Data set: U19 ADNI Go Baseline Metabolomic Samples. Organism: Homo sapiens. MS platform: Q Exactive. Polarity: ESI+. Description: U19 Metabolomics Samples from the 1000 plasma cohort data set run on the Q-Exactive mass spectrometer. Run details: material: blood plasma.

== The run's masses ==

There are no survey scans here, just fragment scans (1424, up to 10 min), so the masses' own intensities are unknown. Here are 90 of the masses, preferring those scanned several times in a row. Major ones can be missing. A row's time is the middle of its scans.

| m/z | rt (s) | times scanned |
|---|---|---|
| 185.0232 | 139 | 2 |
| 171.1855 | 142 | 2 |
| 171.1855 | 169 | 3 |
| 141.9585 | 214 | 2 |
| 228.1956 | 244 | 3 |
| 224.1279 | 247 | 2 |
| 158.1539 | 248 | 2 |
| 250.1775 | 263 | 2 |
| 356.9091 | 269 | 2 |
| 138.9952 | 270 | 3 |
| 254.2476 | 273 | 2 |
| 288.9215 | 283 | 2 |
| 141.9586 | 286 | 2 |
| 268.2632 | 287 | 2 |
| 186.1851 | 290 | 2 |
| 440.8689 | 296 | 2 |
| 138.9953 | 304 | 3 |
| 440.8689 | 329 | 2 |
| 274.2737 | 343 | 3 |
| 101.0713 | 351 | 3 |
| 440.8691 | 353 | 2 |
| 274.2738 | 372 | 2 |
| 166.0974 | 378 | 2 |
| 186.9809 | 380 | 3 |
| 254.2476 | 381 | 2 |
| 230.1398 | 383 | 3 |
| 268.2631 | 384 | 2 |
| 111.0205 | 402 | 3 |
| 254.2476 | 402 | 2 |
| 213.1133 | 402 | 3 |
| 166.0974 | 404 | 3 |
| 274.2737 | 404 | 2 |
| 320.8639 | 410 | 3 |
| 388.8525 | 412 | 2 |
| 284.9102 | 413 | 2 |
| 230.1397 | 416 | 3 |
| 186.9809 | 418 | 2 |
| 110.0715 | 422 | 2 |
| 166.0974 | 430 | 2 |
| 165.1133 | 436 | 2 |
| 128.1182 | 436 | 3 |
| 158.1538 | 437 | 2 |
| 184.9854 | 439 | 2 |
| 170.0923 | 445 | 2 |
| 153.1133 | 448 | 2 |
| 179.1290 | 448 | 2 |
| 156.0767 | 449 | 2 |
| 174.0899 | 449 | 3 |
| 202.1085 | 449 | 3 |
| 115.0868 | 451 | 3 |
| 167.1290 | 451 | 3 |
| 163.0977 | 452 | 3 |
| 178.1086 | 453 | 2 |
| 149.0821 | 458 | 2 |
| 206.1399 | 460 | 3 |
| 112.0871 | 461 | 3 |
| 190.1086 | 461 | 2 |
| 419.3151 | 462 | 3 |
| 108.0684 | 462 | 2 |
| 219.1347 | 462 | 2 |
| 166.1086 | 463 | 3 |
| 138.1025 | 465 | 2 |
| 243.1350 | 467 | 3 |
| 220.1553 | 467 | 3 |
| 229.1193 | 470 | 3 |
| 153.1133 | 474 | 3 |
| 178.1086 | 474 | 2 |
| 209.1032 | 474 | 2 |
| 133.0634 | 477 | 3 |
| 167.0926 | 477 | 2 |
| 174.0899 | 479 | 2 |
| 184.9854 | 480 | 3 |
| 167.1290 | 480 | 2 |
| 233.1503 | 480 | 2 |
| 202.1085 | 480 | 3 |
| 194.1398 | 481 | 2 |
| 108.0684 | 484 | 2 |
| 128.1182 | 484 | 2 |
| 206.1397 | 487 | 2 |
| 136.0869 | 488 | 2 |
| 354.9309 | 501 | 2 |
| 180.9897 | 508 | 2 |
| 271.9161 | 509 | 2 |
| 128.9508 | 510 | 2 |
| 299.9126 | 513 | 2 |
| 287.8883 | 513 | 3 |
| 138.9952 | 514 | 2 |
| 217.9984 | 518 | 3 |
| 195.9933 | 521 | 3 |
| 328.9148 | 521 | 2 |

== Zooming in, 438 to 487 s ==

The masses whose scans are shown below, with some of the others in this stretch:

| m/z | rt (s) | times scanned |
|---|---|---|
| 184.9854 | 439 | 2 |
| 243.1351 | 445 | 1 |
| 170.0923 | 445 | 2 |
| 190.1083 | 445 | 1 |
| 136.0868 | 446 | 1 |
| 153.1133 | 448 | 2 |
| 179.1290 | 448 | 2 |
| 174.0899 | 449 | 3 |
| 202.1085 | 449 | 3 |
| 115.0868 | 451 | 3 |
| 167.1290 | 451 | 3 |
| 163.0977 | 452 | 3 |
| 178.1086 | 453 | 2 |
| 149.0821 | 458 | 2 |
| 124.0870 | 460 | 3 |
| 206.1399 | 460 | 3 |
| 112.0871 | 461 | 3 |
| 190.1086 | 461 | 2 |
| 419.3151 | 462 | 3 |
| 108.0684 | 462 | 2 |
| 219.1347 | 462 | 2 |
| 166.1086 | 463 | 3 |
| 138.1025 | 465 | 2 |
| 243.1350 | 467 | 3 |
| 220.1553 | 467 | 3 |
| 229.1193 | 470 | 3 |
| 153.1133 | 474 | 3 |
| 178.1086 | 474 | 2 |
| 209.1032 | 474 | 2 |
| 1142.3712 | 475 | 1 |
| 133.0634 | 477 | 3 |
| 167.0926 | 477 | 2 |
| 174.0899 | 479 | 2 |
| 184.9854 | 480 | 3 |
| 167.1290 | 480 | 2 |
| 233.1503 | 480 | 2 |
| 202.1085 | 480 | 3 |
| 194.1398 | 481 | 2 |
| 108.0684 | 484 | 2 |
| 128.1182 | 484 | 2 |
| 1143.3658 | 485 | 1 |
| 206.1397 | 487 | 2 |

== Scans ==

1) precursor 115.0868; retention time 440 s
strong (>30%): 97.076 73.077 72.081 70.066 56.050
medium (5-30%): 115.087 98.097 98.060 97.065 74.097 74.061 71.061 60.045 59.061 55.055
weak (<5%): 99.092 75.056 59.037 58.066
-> Fragment formulas: 97.076 C5H9N2+, 74.061 C3H8NO+, 73.077 C3H9N2+, 72.081 C4H10N+, 70.066 C4H8N+, 56.050 C3H6N+. C5H11N2O+; most likely C5H10N2O as [M+H]+. No structure assigned. (p = 0.94)

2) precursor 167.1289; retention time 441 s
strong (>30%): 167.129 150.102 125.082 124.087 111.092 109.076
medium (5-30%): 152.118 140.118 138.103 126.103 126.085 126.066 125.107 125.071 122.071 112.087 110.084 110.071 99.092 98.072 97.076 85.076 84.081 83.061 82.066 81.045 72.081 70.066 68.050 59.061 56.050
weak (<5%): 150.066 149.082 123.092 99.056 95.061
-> Assigned ions: 125.082 C5H9N4+, 109.076 C6H9N2+. Composition C8H15N4+; not identified further. (p = 1.00)

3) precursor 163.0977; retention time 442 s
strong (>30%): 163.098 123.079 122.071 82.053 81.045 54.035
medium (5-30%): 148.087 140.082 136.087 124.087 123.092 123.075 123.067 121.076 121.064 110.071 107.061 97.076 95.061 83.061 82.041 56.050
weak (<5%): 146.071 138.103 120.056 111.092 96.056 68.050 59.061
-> Peaks explained: 136.087 C7H10N3+, 124.087 C6H10N3+, 122.071 C6H8N3+, 97.076 C5H9N2+, 81.045 C4H5N2+, 54.035 C3H4N+. Composition C8H11N4+; not identified further. (p = 1.00)

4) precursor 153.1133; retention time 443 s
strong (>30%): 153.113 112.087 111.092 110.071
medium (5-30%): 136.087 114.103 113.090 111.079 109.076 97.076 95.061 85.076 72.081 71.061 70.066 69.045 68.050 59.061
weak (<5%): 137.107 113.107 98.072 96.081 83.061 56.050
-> Fragment formulas: 112.087 C5H10N3+, 111.092 C6H11N2+, 110.071 C5H8N3+. Composition C7H13N4+; not identified further. (p = 1.00)

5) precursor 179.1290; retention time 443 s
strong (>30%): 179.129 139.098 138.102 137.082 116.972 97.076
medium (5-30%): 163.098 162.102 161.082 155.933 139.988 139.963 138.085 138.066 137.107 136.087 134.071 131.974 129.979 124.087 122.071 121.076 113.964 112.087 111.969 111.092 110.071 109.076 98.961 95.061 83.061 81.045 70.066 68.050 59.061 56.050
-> Peaks explained: 139.098 C6H11N4+, 138.102 C7H12N3+, 137.082 C6H9N4+. Composition C9H15N4+; not identified further. (p = 1.00)

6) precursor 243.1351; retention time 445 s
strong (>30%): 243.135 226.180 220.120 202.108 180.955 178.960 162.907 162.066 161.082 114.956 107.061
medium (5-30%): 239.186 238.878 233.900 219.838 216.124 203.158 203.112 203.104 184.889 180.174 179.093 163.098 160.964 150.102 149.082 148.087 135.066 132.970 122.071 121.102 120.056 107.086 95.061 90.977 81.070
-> Composition C12H15N6+; not identified further. Another ion of the same compound would help confirm this. (p = 0.94)

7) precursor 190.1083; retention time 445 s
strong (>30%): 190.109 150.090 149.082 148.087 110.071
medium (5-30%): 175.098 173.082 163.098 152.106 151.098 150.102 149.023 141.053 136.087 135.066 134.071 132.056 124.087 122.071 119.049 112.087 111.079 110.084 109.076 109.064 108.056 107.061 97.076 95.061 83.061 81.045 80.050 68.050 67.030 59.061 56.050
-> Assigned ions: 173.082 C9H9N4+, 149.082 C7H9N4+, 148.087 C8H10N3+, 110.071 C5H8N3+, 109.076 C6H9N2+, 67.030 C3H3N2+. Composition C9H12N5+; not identified further. (p = 0.96)

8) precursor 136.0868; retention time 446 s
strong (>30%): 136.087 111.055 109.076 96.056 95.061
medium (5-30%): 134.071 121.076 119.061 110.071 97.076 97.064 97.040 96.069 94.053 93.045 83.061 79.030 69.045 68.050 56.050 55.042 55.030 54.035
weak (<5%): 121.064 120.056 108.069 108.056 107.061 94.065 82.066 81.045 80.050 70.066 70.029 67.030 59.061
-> Fragments: 110.071 C5H8N3+, 109.076 C6H9N2+, 96.056 C4H6N3+, 95.061 C5H7N2+, 68.050 C4H6N+, 56.050 C3H6N+. Composition C7H10N3+; not identified further. (p = 0.94)

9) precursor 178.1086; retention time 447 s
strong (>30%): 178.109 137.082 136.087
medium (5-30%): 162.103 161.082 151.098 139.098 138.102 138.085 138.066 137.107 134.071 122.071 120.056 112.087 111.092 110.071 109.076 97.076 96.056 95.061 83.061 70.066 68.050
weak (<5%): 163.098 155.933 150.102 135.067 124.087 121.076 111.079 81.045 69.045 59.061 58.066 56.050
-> Assigned product ions: 161.082 C8H9N4+, 137.082 C6H9N4+, 136.087 C7H10N3+, 95.061 C5H7N2+. Composition C8H12N5+; not identified further. (p = 1.00)

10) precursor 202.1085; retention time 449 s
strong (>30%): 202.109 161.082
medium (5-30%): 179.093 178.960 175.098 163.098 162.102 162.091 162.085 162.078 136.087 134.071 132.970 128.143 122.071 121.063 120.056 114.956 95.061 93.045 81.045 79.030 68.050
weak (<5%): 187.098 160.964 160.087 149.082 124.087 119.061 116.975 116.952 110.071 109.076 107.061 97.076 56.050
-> Assigned ions: 163.098 C8H11N4+, 161.082 C8H9N4+, 136.087 C7H10N3+, 134.071 C7H8N3+, 122.071 C6H8N3+, 120.056 C6H6N3+. Composition C10H12N5+; not identified further. (p = 0.99)

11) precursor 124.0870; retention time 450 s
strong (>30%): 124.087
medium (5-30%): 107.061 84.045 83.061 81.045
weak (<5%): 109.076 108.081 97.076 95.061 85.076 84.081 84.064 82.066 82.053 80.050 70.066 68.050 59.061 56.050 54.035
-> Assigned ions: 107.061 C6H7N2+, 83.061 C4H7N2+, 82.066 C5H8N+, 81.045 C4H5N2+, 68.050 C4H6N+, 56.050 C3H6N+. Composition C6H10N3+; not identified further. (p = 0.96)

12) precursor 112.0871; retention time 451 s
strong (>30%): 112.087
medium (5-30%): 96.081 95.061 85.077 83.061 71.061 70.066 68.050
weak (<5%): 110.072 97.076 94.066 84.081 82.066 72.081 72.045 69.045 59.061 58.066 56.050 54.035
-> Peaks explained: 83.061 C4H7N2+, 71.061 C3H7N2+, 70.066 C4H8N+. Composition C5H10N3+; not identified further. (p = 1.00)

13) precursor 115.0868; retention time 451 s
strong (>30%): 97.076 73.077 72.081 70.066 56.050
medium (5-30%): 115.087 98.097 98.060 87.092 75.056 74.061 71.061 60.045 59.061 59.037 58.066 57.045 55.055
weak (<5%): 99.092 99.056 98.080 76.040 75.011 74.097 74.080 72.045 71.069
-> Assigned ions: 73.077 C3H9N2+, 72.081 C4H10N+. C5H11N2O+; most likely C5H10N2O as [M+H]+. No structure assigned. (p = 0.90)

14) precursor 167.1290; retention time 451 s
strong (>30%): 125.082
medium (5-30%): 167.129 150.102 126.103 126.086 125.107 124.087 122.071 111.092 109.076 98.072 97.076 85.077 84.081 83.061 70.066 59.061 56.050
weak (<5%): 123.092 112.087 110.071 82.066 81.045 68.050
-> Peaks explained: 150.102 C8H12N3+, 125.082 C5H9N4+, 111.092 C6H11N2+, 109.076 C6H9N2+. Composition C8H15N4+; not identified further. (p = 1.00)

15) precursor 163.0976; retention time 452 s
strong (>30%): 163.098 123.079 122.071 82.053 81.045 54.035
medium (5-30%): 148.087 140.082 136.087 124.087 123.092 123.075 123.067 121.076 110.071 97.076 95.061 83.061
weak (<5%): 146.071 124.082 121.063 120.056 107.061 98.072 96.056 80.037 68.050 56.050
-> Composition C8H11N4+; not identified further. (p = 1.00)

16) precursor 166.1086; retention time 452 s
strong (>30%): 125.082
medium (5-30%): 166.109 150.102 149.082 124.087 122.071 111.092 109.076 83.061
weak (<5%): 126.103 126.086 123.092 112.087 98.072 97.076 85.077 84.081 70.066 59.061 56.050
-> Peaks explained: 149.082 C7H9N4+, 125.082 C5H9N4+, 124.087 C6H10N3+, 122.071 C6H8N3+, 109.076 C6H9N2+, 83.061 C4H7N2+. Composition C7H12N5+; not identified further. (p = 1.00)

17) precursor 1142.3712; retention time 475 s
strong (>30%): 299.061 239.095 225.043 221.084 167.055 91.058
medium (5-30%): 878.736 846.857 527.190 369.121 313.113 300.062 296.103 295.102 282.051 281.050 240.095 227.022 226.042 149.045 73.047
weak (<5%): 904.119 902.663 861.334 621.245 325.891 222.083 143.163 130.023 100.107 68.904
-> Reads as siloxane background ion. (p = 0.95)

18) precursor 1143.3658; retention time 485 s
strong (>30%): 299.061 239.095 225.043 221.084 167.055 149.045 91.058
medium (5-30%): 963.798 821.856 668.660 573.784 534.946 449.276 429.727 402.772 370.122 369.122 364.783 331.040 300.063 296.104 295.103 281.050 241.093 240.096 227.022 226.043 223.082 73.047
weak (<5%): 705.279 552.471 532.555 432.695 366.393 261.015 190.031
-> Reads as siloxane background ion. (p = 0.95)

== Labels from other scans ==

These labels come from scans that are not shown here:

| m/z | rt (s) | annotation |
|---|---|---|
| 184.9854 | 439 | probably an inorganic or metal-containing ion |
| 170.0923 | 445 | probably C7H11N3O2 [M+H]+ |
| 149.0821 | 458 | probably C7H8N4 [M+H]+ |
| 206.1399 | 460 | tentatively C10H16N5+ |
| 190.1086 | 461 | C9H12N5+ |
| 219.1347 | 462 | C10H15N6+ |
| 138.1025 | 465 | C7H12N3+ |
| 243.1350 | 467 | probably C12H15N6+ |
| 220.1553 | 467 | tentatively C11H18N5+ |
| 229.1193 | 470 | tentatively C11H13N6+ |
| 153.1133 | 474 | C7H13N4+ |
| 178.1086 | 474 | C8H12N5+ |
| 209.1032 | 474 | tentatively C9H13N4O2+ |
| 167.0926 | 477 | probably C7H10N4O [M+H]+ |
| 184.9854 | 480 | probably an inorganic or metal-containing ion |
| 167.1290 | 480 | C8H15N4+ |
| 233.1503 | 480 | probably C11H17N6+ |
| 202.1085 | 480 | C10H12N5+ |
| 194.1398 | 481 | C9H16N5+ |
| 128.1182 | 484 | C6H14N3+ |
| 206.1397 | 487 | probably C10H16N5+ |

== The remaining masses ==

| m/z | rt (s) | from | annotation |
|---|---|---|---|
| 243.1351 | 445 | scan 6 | probably C12H15N6+ |
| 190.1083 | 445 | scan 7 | C9H12N5+ |
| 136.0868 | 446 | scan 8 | C7H10N3+ |
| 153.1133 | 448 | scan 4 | C7H13N4+ |
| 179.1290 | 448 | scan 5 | C9H15N4+ |
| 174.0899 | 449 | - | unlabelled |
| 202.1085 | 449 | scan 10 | C10H12N5+ |
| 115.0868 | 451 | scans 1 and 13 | probably C5H10N2O [M+H]+ |
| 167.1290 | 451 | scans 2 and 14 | C8H15N4+ |
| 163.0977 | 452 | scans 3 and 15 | C8H11N4+ |
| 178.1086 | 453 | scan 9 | C8H12N5+ |
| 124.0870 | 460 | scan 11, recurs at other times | C6H10N3+ (perhaps background, or a peak's tail) |
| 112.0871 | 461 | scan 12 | C5H10N3+ |
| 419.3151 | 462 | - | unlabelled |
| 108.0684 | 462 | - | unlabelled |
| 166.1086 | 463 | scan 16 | C7H12N5+ |
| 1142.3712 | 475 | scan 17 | probably a siloxane background ion |
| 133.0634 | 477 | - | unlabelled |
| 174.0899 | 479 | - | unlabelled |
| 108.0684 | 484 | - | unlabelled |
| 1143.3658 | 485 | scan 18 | probably a siloxane background ion |